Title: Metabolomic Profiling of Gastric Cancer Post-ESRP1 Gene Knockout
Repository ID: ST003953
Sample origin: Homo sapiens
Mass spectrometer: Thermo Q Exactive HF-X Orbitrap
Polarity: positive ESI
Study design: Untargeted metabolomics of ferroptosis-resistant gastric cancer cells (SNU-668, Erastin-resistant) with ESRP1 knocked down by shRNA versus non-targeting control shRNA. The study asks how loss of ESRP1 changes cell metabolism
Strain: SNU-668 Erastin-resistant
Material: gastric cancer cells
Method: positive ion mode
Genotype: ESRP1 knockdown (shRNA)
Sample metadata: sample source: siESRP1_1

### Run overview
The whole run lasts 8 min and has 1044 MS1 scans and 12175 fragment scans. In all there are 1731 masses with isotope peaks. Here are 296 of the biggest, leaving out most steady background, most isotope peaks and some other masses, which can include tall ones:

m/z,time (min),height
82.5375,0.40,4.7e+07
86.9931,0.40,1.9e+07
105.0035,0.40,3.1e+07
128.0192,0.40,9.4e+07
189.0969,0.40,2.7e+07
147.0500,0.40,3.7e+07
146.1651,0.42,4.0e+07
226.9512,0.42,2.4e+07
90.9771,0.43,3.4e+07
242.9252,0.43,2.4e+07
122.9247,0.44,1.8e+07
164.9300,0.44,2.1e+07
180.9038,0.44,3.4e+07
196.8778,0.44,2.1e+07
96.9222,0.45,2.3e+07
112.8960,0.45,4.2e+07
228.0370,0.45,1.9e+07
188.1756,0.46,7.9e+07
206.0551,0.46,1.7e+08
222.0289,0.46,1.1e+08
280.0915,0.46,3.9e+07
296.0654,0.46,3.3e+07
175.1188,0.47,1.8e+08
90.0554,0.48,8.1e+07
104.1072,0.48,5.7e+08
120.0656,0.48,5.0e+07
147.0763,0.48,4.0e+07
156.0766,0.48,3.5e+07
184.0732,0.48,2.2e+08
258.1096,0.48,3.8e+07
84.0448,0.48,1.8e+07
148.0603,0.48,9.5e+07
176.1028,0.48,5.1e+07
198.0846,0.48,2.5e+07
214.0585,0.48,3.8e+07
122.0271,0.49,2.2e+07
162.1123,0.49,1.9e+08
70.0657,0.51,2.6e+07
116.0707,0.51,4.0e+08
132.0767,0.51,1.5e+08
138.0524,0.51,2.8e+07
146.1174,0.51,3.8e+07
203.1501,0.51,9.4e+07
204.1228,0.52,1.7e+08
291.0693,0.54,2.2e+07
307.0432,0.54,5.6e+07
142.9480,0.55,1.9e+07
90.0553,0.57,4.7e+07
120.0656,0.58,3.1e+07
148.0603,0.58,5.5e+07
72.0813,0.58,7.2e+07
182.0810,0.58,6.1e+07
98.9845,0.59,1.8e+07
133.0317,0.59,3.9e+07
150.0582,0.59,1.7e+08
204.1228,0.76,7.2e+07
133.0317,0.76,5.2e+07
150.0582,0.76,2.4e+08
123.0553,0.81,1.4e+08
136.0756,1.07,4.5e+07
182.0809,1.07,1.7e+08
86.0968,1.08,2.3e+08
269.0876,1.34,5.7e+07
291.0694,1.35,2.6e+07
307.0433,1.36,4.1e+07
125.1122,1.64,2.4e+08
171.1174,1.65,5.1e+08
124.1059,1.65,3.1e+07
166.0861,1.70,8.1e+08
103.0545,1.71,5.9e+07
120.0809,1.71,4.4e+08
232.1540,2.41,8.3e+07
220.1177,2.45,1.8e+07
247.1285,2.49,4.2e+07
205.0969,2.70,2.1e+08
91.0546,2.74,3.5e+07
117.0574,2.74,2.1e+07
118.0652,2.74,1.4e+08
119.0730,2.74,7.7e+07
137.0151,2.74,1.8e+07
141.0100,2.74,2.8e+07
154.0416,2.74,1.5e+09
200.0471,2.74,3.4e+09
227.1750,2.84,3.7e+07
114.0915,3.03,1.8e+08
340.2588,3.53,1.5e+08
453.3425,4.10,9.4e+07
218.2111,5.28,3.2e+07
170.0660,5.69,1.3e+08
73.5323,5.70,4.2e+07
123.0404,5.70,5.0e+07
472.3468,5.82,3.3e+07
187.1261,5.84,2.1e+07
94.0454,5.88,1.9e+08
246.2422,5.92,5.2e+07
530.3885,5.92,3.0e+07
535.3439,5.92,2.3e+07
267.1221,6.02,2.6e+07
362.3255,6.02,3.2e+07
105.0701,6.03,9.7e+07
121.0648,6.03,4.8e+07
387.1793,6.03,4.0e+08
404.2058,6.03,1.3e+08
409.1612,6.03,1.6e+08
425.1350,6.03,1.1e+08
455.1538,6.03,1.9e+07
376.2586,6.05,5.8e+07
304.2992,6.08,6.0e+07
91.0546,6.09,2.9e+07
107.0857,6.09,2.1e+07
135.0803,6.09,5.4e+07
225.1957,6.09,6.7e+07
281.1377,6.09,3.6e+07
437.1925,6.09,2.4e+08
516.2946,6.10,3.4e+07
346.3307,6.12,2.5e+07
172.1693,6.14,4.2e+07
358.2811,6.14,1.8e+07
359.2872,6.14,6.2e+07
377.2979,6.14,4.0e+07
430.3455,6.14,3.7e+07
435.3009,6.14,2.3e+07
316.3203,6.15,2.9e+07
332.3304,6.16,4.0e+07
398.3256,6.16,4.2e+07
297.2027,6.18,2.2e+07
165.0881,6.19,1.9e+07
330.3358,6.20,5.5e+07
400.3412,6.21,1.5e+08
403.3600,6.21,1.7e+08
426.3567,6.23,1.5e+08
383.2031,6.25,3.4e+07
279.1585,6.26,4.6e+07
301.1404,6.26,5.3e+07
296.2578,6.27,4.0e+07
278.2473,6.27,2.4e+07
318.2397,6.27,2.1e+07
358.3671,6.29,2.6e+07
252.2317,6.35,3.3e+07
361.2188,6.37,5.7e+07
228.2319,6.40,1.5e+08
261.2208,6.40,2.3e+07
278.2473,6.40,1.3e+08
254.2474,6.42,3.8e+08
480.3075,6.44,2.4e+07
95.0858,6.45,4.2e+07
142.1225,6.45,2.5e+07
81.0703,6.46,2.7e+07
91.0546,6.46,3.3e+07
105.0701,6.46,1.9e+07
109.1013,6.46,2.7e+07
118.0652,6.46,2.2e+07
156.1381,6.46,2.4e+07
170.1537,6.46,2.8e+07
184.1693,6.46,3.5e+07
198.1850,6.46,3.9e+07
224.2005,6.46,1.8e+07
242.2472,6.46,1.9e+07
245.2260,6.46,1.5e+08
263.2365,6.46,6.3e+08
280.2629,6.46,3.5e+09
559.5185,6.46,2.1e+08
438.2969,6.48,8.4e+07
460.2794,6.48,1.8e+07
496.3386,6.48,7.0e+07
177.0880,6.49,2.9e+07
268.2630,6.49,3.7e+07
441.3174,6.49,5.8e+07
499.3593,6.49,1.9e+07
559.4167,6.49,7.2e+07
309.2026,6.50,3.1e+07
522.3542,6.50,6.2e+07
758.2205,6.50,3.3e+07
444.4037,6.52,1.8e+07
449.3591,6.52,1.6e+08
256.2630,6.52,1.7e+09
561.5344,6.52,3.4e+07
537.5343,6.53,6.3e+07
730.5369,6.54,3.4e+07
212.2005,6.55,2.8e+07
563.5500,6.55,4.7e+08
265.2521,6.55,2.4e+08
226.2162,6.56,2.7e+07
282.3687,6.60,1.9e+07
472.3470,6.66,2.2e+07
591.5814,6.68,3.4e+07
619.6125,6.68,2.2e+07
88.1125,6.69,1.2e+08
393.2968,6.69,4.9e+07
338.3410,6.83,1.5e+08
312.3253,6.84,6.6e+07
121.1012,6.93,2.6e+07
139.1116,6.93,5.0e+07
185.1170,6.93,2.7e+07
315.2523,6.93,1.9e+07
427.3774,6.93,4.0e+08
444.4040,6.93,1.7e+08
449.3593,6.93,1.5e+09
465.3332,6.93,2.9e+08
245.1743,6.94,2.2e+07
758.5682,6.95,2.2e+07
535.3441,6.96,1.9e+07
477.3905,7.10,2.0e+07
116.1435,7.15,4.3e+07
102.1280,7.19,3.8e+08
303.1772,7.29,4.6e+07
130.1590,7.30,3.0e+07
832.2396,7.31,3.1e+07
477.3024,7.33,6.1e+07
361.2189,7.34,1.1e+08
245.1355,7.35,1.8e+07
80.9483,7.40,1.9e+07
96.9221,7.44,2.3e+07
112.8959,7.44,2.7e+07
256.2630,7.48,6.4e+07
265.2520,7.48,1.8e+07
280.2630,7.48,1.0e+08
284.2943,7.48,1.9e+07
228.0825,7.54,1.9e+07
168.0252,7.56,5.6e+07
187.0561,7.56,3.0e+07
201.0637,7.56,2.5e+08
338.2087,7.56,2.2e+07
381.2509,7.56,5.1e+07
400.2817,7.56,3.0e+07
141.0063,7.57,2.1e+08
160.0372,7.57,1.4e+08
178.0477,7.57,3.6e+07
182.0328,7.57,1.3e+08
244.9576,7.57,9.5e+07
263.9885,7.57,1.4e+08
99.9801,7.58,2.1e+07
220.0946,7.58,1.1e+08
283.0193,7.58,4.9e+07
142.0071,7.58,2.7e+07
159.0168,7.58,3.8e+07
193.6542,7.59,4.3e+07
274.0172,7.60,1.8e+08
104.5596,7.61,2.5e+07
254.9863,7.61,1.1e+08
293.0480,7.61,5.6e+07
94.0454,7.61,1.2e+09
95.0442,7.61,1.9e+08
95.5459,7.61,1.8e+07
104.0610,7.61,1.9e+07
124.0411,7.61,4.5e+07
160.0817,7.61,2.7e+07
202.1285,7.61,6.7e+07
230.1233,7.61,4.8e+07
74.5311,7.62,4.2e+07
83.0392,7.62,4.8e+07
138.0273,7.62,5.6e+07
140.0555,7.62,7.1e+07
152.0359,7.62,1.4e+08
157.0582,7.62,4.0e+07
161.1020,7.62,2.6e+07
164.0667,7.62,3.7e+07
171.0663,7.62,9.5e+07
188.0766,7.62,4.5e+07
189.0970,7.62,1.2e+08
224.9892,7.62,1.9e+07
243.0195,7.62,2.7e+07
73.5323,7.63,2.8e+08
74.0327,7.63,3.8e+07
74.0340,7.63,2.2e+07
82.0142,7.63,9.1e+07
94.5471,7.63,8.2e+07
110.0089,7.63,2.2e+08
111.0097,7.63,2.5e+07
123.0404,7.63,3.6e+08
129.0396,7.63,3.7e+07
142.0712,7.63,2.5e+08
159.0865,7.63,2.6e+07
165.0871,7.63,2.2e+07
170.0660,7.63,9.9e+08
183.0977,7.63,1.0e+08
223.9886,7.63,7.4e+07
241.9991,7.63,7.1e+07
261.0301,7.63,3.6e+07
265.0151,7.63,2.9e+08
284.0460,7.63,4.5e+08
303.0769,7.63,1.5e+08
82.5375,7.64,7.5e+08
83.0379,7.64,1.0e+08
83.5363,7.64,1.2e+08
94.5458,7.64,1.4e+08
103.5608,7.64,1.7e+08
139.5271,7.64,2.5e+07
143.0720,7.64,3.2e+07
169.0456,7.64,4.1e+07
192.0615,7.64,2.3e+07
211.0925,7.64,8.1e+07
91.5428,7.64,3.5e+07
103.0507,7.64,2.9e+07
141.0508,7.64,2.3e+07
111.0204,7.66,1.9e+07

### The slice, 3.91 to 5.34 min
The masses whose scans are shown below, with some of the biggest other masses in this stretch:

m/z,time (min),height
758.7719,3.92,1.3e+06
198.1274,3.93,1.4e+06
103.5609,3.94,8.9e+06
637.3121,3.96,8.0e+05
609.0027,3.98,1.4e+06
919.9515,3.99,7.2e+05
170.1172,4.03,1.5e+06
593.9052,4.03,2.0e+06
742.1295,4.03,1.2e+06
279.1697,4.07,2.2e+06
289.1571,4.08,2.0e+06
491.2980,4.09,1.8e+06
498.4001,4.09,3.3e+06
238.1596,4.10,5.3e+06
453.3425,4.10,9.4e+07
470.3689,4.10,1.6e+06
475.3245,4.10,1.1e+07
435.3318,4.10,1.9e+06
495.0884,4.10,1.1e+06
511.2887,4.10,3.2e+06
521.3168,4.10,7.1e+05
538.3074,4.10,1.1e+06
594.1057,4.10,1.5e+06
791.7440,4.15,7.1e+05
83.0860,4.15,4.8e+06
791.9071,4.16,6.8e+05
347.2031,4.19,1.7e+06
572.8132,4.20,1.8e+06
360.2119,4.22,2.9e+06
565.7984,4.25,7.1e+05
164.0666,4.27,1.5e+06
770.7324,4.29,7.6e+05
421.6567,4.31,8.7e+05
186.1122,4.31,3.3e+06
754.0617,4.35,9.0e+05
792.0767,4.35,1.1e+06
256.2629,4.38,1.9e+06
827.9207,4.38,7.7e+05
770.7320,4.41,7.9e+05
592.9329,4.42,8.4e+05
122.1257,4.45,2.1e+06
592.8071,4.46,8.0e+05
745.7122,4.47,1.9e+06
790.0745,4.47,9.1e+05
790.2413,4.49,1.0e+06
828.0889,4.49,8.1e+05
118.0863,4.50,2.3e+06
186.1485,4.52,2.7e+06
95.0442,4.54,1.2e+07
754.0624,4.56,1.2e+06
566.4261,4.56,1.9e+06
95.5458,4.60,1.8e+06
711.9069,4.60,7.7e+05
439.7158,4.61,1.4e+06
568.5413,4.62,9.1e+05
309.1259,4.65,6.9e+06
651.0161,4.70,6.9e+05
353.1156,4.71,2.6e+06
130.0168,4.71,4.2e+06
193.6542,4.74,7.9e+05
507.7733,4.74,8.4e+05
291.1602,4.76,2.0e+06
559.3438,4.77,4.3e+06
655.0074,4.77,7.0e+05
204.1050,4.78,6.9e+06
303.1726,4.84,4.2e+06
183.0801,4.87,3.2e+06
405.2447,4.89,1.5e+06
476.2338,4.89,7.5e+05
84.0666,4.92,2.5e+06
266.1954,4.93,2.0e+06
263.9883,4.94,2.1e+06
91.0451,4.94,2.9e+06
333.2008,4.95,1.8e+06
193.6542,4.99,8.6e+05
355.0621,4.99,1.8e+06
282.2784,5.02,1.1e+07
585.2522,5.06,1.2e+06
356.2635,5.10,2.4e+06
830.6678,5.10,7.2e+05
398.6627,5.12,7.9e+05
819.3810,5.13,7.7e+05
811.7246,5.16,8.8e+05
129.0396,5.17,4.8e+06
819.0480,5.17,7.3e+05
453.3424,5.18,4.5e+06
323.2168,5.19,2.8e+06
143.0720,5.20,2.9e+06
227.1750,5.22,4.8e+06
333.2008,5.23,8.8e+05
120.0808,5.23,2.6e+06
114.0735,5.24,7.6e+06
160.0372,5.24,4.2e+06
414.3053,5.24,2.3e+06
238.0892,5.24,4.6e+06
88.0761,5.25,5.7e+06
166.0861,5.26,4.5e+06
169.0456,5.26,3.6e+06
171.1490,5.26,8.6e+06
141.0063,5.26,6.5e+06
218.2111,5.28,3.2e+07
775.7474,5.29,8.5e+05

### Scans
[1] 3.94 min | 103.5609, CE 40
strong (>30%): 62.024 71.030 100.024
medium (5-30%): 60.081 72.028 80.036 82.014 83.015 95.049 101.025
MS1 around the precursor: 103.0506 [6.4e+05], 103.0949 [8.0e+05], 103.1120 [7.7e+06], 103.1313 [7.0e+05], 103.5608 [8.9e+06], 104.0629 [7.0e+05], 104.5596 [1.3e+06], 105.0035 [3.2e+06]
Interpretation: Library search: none. No formula scored well. The spectrum may be mixed.

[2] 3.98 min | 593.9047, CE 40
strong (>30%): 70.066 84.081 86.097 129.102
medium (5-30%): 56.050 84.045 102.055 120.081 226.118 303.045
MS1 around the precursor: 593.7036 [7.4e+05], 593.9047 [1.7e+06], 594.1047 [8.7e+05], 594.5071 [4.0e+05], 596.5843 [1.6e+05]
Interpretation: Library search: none. No formula scored well. Low-mass fragments fit 129.102 C6H13N2O+, 120.081 C8H10N+, 102.055 C4H8NO2+, 86.097 C5H12N+, 84.081 C5H10N+, 84.045 C4H6NO+, 70.066 C4H8N+. The spectrum may be mixed.

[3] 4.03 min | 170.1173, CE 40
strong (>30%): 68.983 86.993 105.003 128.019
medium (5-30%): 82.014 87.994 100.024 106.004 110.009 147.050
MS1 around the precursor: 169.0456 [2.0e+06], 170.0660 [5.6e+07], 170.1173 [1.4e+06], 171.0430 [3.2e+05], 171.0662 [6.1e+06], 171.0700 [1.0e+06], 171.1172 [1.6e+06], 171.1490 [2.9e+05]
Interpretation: Ion formula probably C9H16NO2+. This ion alone may not settle the call. Much of the strong signal is not assigned to this ion. The spectrum may be mixed.

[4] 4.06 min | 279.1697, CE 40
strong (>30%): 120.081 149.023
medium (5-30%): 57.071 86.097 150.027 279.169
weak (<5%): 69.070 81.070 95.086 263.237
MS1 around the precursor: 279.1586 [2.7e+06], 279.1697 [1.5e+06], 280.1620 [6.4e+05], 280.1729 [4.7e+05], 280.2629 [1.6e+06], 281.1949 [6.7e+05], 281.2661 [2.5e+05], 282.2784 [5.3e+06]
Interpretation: Likely formula C15H22N2O3 ([M+H]+, ion C15H23N2O3+). (p = 0.90) Likely class: Carboxylic acids and derivatives. The spectrum may be mixed.
Structure candidates for C15H22N2O3 [M+H]+, most likely first:
  H-Leu-Phe-OH, CC(C)CC(N)C(=O)NC(Cc1ccccc1)C(=O)O (0.12)
  H-Phe-Leu-OH, CC(C)CC(NC(=O)C(N)Cc1ccccc1)C(=O)O (0.06)
  H-Ile-Phe, CCC(C)C(N)C(=O)NC(Cc1ccccc1)C(=O)O (0.05)
  Phenylalanylisoleucine, CCC(C)C(NC(=O)C(N)Cc1ccccc1)C(=O)O (0.03)
  not listed (0.74)
Peaks:
  m/z 57.071 C4H9+
  m/z 81.070 C6H9+
  m/z 86.097 C5H12N+
  m/z 120.081 C8H10N+
  m/z 149.023 C8H5O3+
  m/z 279.169 precursor

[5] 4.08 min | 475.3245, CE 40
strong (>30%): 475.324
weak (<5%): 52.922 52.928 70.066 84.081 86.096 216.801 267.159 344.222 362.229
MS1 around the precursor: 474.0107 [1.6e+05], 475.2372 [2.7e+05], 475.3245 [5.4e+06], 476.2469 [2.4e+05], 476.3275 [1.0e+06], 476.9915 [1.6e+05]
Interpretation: Likely O=C1CCCCCNC(=O)CCCCCNC(=O)CCCCCNC(=O)CCCCCN1 (C24H44N4O4, [M+Na]+). (p = 0.73). Likely class: Lactams. This ion alone may not settle the call.
Peaks:
  m/z 70.066 C4H8N+
  m/z 84.081 C5H10N+
  m/z 86.096 C5H12N+
  m/z 267.159 C15H23O4+
  m/z 344.222 C21H30NO3+
  m/z 362.229 C17H31N4NaO3+•
  m/z 475.324 precursor

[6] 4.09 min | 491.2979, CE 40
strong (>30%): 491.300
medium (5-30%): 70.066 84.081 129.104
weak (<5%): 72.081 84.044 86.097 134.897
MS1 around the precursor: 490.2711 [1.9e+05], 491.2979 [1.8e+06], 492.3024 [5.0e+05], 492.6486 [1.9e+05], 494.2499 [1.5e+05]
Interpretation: Elutes with scan 5, and the two masses fit one molecule, C24H44N4O4, as [M+Na]+ there and [M+K]+ here. [M+K]+ of C24H44N4O4; best candidate, uncertain: O=C1CCCCCNC(=O)CCCCCNC(=O)CCCCCNC(=O)CCCCCN1. This ion alone may not settle the call. (p = 0.69).
Peaks:
  m/z 70.066 C4H8N+
  m/z 72.081 C4H10N+
  m/z 84.044 C4H6NO+
  m/z 84.081 C5H10N+
  m/z 86.097 C5H12N+
  m/z 491.300 precursor

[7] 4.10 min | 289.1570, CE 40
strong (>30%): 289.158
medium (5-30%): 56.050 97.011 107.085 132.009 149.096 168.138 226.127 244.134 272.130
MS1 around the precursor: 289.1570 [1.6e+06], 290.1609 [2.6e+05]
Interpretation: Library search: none. No formula scored well. Mass differences fit NH3 to 272.130. Low-mass fragments fit 149.096 C10H13O+, 107.085 C8H11+, 56.050 C3H6N+.

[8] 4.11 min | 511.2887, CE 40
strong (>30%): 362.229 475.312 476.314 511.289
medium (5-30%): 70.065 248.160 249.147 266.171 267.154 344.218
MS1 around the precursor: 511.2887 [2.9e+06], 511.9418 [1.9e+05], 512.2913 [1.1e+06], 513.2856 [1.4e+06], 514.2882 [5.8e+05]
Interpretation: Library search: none. No formula scored well. Mass differences fit HCl to 475.312. Low-mass fragments fit 70.065 C4H8N+.

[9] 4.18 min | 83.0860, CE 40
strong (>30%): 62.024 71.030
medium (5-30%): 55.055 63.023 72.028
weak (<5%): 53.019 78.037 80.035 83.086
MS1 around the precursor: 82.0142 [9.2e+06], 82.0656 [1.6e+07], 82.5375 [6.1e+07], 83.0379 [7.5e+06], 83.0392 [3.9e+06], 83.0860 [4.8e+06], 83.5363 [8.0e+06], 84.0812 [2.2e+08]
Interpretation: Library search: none. No formula scored well. Low-mass fragments fit 55.055 C4H7+. The spectrum may be mixed.

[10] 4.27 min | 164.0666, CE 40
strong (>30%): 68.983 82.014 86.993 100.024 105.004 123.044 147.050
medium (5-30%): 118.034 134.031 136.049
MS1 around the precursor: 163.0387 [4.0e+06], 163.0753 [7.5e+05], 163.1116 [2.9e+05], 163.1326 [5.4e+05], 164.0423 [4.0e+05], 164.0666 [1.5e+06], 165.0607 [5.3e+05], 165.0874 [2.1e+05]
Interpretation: Reads as magnesium adduct ion (MgC6H10N3O+). (p = 0.72)

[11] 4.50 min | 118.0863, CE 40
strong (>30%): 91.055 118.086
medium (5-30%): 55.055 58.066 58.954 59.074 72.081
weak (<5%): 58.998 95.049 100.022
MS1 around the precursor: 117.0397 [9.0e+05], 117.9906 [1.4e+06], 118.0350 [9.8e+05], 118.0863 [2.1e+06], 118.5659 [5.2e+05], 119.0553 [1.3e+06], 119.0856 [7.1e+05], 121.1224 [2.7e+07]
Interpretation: The ion is C5H12NO2+. The spectrum may be mixed.

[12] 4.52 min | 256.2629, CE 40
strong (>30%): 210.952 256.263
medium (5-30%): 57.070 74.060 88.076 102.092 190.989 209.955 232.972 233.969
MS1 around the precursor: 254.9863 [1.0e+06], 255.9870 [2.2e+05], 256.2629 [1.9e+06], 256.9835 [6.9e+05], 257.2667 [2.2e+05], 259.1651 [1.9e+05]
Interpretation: The ion is C16H34NO+.

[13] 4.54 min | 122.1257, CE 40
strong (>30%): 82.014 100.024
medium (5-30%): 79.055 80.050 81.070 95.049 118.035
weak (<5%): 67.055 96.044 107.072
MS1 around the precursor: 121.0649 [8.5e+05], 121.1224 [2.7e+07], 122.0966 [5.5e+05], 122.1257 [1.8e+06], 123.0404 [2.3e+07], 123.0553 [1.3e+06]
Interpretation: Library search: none. No formula scored well.

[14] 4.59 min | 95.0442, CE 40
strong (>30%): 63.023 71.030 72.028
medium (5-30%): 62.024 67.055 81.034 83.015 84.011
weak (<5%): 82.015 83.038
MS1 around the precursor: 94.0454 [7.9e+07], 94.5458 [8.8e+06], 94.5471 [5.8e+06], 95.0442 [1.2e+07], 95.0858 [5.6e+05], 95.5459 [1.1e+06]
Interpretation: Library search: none. No formula scored well. The spectrum may be mixed.

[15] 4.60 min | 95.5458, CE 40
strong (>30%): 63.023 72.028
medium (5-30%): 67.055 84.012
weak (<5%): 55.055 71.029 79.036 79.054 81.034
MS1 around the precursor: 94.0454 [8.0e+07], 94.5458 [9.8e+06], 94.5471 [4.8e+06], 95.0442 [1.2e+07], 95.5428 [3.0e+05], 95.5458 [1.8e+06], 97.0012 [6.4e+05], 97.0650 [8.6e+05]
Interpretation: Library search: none. No formula scored well. The spectrum may be mixed.

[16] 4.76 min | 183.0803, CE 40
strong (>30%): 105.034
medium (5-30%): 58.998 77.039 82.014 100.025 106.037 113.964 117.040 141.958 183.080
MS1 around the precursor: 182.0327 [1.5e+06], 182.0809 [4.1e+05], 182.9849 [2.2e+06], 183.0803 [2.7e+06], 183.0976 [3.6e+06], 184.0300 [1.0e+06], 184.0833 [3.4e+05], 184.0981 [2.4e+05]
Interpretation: Likely Benzophenone, O=C(c1ccccc1)c1ccccc1 (C13H10O, [M+H]+). (p = 0.78) Likely class: Benzene and substituted derivatives. The spectrum may be mixed.
Structure candidates for C13H10O [M+H]+, most likely first:
  Benzophenone, O=C(c1ccccc1)c1ccccc1 (0.78)
  not listed (0.22)
Peaks:
  m/z 77.039 C6H5+ phenyl
  m/z 105.034 C7H5O+ benzoyl
  m/z 183.080 precursor

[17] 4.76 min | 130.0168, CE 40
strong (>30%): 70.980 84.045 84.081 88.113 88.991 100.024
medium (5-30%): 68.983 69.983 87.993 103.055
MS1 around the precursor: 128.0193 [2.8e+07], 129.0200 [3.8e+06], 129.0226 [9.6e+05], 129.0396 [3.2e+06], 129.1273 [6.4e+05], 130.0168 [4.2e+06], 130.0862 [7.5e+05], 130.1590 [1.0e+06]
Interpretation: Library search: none. No formula scored well.

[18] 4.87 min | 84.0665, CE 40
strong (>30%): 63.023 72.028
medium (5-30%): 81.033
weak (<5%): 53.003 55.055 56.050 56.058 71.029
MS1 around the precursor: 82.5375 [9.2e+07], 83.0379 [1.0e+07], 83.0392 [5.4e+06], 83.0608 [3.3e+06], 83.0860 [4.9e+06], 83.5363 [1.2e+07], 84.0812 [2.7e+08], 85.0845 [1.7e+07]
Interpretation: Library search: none. No formula scored well. The spectrum may be mixed.

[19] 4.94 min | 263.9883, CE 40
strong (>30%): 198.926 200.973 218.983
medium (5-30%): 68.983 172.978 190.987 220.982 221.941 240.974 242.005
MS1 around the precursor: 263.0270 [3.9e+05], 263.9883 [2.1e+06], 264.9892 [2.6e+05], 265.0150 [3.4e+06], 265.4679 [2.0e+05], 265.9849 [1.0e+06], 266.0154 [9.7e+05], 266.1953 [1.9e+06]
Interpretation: Likely inorganic or metal-containing ion. (p = 0.80)

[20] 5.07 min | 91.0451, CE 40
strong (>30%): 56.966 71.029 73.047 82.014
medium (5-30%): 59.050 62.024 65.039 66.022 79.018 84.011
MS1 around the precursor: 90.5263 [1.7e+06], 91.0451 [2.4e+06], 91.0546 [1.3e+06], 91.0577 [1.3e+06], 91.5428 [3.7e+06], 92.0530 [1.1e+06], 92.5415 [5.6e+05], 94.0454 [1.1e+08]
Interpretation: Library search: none. No formula scored well. The spectrum may be mixed.

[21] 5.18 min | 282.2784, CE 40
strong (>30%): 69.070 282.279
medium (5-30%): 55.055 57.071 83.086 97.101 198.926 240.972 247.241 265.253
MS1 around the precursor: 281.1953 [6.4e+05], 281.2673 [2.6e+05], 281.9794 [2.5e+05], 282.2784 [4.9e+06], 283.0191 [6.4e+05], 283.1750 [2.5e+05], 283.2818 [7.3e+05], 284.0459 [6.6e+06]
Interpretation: The ion is C18H36NO+. (p = 0.99). Likely class: Fatty Acyls.
Peaks:
  m/z 55.055 C4H7+
  m/z 57.071 C4H9+
  m/z 69.070 C5H9+
  m/z 83.086 C6H11+
  m/z 97.101 C7H13+
  m/z 265.253 C18H33O+ (NH3 lost)
  m/z 282.279 precursor

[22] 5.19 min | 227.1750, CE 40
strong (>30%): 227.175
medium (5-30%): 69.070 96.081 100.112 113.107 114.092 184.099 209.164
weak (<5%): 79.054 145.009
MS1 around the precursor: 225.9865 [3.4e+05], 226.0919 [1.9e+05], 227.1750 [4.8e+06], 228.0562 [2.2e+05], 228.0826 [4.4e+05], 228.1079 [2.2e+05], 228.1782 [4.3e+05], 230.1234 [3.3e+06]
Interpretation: The ion is C12H23N2O2+. (p = 0.99).
Peaks:
  m/z 69.070 C5H9+
  m/z 79.054 C6H7+
  m/z 96.081 C6H10N+
  m/z 100.112 C6H14N+
  m/z 113.107 C6H13N2+
  m/z 114.092 C6H12NO+
  m/z 227.175 precursor

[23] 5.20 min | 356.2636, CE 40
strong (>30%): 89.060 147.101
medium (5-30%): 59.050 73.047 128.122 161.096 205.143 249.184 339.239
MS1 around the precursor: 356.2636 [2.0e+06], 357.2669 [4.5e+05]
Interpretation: Likely formula C16H34O7 ([M+NH4]+, ion C16H38NO7+). (p = 0.93). Likely class: Organooxygen compounds.
Structure candidates for C16H34O7 [M+NH4]+, most likely first:
  CC(O)COC(C)COC(C)COC(C)COCCOCCO (0.11)
  CC(CO)OCC(C)OCC(C)OCC(C)OCCOCCO (in silico) (0.04)
  not listed (0.85)
Peaks:
  m/z 59.050 C3H7O+
  m/z 89.060 C4H9O2+
  m/z 147.101 C7H15O3+
  m/z 161.096 C11H13O+
  m/z 339.239 C16H35O7+ (NH3 lost)

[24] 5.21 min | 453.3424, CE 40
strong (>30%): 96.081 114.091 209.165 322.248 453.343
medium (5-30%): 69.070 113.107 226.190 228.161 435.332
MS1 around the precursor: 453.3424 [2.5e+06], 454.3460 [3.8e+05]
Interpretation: The ion is C24H45N4O4+. (p = 0.99). Likely class: Lactams.
Peaks:
  m/z 69.070 C5H9+
  m/z 96.081 C6H10N+
  m/z 113.107 C6H13N2+
  m/z 114.091 C6H12NO+
  m/z 209.165 C12H21N2O+
  m/z 322.248 C18H32N3O2+
  m/z 435.332 C24H43N4O3+ (H2O lost)
  m/z 453.343 precursor

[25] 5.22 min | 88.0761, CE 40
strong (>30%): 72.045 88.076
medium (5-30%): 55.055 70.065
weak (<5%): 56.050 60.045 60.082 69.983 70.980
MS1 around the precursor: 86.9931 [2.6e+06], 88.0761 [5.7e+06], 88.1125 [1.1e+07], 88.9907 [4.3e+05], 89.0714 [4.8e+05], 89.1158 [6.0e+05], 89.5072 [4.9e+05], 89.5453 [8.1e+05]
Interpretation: The ion is C4H10NO+. (p = 0.92).
Structure candidates for C4H9NO [M+H]+, most likely first:
  Isobutyramide, CC(C)C(N)=O (0.34)
  Dimethylacetamide, CC(=O)N(C)C (0.17)
  Butyramide, CCCC(N)=O (0.13)
  2-amino-2-methylcyclopropan-1-ol, CC1(N)CC1O (0.04)
  butanal oxime, CCCC=NO (0.04)
  not listed (0.28)
Peaks:
  m/z 56.050 C3H6N+ (CH4O lost)
  m/z 60.045 C2H6NO+ (C2H4 lost)
  m/z 70.065 C4H8N+ (H2O lost)
  m/z 72.045 C3H6NO+ (CH4 lost)
  m/z 88.076 precursor

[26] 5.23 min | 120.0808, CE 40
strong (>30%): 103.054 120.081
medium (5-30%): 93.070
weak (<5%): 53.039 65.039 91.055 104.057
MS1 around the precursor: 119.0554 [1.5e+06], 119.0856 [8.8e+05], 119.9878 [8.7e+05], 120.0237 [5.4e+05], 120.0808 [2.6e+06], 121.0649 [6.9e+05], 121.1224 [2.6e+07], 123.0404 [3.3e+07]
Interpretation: The ion is C8H10N+. (p = 1.00).
Peaks:
  m/z 53.039 C4H5+ (C4H5N lost)
  m/z 65.039 C5H5+ (C3H5N lost)
  m/z 91.055 C7H7+ (CH3N lost)
  m/z 93.070 C7H9+ (HCN lost)
  m/z 103.054 C8H7+ (NH3 lost)
  m/z 120.081 precursor

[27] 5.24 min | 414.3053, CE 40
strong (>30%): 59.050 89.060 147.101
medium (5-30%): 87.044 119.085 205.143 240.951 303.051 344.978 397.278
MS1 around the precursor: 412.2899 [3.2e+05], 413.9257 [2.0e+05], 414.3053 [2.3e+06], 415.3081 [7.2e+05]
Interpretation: The ion is C19H44NO8+. This ion alone may not settle the call. (p = 0.92).
Peaks:
  m/z 59.050 C3H7O+
  m/z 87.044 C4H7O2+
  m/z 89.060 C4H9O2+
  m/z 119.085 C9H11+
  m/z 147.101 C7H15O3+

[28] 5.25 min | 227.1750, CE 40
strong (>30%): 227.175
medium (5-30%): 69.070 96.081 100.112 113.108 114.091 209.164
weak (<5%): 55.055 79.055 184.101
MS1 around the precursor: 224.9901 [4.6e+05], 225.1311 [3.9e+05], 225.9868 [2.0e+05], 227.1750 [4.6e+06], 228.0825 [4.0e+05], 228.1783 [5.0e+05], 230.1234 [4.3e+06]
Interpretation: The ion is C12H23N2O2+. (p = 0.99).
Peaks:
  m/z 55.055 C4H7+
  m/z 69.070 C5H9+
  m/z 79.055 C6H7+
  m/z 96.081 C6H10N+
  m/z 100.112 C6H14N+
  m/z 113.108 C6H13N2+
  m/z 114.091 C6H12NO+
  m/z 209.164 C12H21N2O+ (H2O lost)
  m/z 227.175 precursor

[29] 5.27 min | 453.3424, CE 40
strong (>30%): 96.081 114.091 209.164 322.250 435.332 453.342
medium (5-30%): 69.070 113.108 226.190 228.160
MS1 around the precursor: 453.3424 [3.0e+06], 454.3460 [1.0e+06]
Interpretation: The ion is C24H45N4O4+. (p = 0.99). Likely class: Lactams.
Peaks:
  m/z 69.070 C5H9+
  m/z 96.081 C6H10N+
  m/z 113.108 C6H13N2+
  m/z 114.091 C6H12NO+
  m/z 209.164 C12H21N2O+
  m/z 228.160 C12H22NO3+
  m/z 322.250 C18H32N3O2+
  m/z 435.332 C24H43N4O3+ (H2O lost)
  m/z 453.342 precursor

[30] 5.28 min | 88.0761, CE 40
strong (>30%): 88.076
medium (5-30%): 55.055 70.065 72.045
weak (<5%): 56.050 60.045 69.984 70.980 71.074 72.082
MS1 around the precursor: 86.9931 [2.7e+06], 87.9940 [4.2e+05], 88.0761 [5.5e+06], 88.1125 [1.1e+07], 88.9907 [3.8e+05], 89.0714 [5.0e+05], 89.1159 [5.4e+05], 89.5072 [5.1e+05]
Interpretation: The ion is C4H10NO+. (p = 0.92).
Structure candidates for C4H9NO [M+H]+, most likely first:
  Isobutyramide, CC(C)C(N)=O (0.34)
  Dimethylacetamide, CC(=O)N(C)C (0.17)
  Butyramide, CCCC(N)=O (0.13)
  2-amino-2-methylcyclopropan-1-ol, CC1(N)CC1O (0.04)
  butanal oxime, CCCC=NO (0.04)
  not listed (0.28)
Peaks:
  m/z 56.050 C3H6N+ (CH4O lost)
  m/z 60.045 C2H6NO+ (C2H4 lost)
  m/z 70.065 C4H8N+ (H2O lost)
  m/z 72.045 C3H6NO+ (CH4 lost)
  m/z 88.076 precursor

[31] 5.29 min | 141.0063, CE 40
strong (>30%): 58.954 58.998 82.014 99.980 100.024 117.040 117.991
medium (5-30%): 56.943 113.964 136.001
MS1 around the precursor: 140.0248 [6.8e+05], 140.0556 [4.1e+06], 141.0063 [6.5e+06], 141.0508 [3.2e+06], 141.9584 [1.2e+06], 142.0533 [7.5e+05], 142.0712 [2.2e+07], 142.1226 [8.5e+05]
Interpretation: Reads as magnesium adduct ion (MgC4H6N2Cl+). (p = 0.73)

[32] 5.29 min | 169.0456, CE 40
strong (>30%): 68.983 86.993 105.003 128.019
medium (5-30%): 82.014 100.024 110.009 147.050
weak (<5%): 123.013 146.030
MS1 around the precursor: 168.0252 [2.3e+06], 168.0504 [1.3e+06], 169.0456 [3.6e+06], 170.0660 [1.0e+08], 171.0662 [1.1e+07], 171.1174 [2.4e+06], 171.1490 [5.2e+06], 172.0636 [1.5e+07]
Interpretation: Reads as magnesium adduct ion (MgC5H9N2O3+). (p = 0.87)

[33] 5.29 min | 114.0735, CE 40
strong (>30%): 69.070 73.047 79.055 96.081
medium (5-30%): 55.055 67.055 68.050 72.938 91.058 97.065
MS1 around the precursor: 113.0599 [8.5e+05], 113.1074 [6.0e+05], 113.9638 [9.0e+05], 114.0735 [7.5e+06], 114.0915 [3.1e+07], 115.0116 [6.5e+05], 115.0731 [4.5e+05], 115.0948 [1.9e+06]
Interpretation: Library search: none. No formula scored well. The spectrum may be mixed.

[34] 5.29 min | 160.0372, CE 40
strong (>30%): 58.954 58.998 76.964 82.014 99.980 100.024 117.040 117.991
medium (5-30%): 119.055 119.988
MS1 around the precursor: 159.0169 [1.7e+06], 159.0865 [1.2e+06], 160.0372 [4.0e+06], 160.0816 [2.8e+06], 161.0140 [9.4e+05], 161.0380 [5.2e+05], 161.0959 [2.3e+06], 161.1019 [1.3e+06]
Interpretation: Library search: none. No formula scored well. Mass differences fit C3H6 to 117.991.

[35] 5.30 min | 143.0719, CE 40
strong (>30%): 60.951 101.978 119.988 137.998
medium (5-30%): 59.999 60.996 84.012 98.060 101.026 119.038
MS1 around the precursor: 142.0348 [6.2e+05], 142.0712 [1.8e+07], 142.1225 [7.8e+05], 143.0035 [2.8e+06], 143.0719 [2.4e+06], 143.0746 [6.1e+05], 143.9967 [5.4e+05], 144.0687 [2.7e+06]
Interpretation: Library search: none. No formula scored well. The spectrum may be mixed.

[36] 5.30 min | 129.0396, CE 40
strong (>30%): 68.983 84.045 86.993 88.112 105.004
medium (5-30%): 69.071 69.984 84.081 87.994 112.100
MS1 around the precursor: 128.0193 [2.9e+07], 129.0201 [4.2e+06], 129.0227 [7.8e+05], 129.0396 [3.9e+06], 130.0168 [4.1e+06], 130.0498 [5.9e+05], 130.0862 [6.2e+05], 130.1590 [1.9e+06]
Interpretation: Reads as magnesium adduct ion (MgC4H9O3+). (p = 0.91) The spectrum may be mixed.

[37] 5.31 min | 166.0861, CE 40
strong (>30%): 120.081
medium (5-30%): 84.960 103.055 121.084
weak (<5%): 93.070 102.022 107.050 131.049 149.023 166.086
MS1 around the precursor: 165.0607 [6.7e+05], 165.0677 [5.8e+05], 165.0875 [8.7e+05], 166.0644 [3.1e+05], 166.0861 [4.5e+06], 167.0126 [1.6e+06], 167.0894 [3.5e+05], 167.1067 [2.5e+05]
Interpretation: [M+H]+ of C9H11NO2. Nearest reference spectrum Phenylalanine, NC(Cc1ccccc1)C(=O)O; the fit is partial, so an isomer is as likely. Class: Organic acids and derivatives > Carboxylic acids and derivatives.
Peaks:
  m/z 93.070 C7H9+ (C2H3NO2 lost)
  m/z 103.055 C8H7+ (CH5NO2 lost)
  m/z 107.050 C7H7O+ (C2H5NO lost)
  m/z 120.081 C8H10N+ (CH2O2 lost)
  m/z 131.049 C9H7O+ (H2O + NH3 lost)
  m/z 166.086 precursor

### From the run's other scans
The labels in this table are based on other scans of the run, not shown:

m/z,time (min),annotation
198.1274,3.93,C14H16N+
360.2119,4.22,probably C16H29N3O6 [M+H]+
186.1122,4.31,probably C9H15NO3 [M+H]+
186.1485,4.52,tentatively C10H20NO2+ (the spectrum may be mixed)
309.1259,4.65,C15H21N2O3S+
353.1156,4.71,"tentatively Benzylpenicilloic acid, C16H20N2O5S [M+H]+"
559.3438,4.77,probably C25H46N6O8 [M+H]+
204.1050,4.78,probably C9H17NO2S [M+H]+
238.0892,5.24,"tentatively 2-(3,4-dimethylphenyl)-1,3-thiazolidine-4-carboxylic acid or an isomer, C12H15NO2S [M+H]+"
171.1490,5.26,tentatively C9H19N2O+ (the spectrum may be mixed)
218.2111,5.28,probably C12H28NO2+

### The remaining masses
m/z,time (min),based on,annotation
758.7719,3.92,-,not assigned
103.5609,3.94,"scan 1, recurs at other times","not assigned (perhaps background, or a peak's tail)"
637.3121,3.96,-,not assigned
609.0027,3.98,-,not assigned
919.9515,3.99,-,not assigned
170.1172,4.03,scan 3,tentatively C9H16NO2+ (the spectrum may be mixed)
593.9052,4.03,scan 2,not assigned
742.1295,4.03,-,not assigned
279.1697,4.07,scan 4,probably C15H22N2O3 [M+H]+ (the spectrum may be mixed)
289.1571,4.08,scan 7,not assigned
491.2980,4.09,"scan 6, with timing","probably [M+K]+ of the molecule that gives 475.3245 (likely O=C1CCCCCNC(=O)CCCCCNC(=O)CCCCCNC(=O)CCCCCN1), usually a lab contaminant"
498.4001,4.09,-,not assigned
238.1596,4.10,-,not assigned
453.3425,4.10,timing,"probably [M+H]+ of the molecule that gives 475.3245 (likely O=C1CCCCCNC(=O)CCCCCNC(=O)CCCCCNC(=O)CCCCCN1), usually a lab contaminant"
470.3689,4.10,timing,"probably [M+NH4]+ of the molecule that gives 475.3245 (likely O=C1CCCCCNC(=O)CCCCCNC(=O)CCCCCNC(=O)CCCCCN1), usually a lab contaminant"
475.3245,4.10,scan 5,"likely O=C1CCCCCNC(=O)CCCCCNC(=O)CCCCCNC(=O)CCCCCN1, C24H44N4O4 [M+Na]+, usually a lab contaminant"
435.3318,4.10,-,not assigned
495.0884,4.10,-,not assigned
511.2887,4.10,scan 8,not assigned
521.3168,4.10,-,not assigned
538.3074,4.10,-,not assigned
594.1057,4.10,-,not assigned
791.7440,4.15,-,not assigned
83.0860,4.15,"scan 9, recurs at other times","not assigned (perhaps background, or a peak's tail)"
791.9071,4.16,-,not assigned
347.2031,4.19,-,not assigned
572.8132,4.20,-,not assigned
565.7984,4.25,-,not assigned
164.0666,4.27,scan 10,probably a magnesium adduct ion
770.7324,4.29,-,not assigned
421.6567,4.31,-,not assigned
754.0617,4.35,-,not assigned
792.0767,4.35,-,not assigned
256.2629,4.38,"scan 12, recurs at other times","probably C16H34NO+ (perhaps background, or a peak's tail)"
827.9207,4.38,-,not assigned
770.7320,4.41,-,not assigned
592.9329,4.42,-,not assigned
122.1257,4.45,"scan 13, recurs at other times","not assigned (perhaps background, or a peak's tail)"
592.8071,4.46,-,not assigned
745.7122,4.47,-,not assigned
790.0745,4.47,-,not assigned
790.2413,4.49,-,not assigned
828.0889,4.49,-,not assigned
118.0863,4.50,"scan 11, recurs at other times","probably C5H12NO2+ (the spectrum may be mixed) (perhaps background, or a peak's tail)"
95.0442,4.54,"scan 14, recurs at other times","not assigned (perhaps background, or a peak's tail)"
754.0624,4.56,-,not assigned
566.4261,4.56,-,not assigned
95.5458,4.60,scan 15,not assigned
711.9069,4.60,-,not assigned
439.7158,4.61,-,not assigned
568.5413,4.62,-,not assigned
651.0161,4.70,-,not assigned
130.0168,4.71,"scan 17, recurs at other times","not assigned (perhaps background, or a peak's tail)"
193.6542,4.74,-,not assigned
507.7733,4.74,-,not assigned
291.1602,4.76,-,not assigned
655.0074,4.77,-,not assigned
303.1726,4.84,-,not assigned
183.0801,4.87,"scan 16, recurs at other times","likely Benzophenone, C13H10O [M+H]+ (the spectrum may be mixed), usually a lab contaminant (perhaps background, or a peak's tail)"
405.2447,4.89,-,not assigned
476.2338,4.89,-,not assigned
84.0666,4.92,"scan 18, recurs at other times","not assigned (perhaps background, or a peak's tail)"
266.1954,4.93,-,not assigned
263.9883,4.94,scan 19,probably an inorganic or metal-containing ion
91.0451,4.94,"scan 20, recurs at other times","not assigned (perhaps background, or a peak's tail)"
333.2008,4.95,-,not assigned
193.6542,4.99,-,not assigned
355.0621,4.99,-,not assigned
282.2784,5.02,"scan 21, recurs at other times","C18H36NO+ (perhaps background, or a peak's tail)"
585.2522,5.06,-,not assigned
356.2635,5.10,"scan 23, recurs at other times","probably C16H34O7 [M+NH4]+ (perhaps background, or a peak's tail)"
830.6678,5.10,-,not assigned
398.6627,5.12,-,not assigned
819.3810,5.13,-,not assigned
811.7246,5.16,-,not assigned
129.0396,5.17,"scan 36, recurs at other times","probably a magnesium adduct ion (perhaps background, or a peak's tail)"
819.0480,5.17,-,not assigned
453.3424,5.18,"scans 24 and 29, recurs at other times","C24H45N4O4+ (perhaps background, or a peak's tail)"
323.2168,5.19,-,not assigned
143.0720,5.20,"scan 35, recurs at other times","not assigned (perhaps background, or a peak's tail)"
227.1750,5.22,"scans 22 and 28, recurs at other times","C12H23N2O2+ (perhaps background, or a peak's tail)"
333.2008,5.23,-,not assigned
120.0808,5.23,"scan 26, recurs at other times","C8H10N+ (perhaps background, or a peak's tail)"
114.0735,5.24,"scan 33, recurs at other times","not assigned (perhaps background, or a peak's tail)"
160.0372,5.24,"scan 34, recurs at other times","not assigned (perhaps background, or a peak's tail)"
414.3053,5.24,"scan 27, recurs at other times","probably C19H44NO8+ (perhaps background, or a peak's tail)"
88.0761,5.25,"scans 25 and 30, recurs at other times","C4H10NO+ (perhaps background, or a peak's tail)"
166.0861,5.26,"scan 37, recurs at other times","tentatively Phenylalanine or an isomer, C9H11NO2 [M+H]+ (perhaps background, or a peak's tail)"
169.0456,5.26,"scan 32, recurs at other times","probably a magnesium adduct ion (perhaps background, or a peak's tail)"
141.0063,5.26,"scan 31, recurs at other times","probably a magnesium adduct ion (perhaps background, or a peak's tail)"
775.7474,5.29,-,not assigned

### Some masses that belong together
- At 4.10 min, 4 masses probably come from one molecule, likely O=C1CCCCCNC(=O)CCCCCNC(=O)CCCCCNC(=O)CCCCCN1 (C24H44N4O4), usually a lab contaminant: 475.3245 [M+Na]+, 453.3425 [M+H]+, 470.3689 [M+NH4]+ and 491.2980 [M+K]+.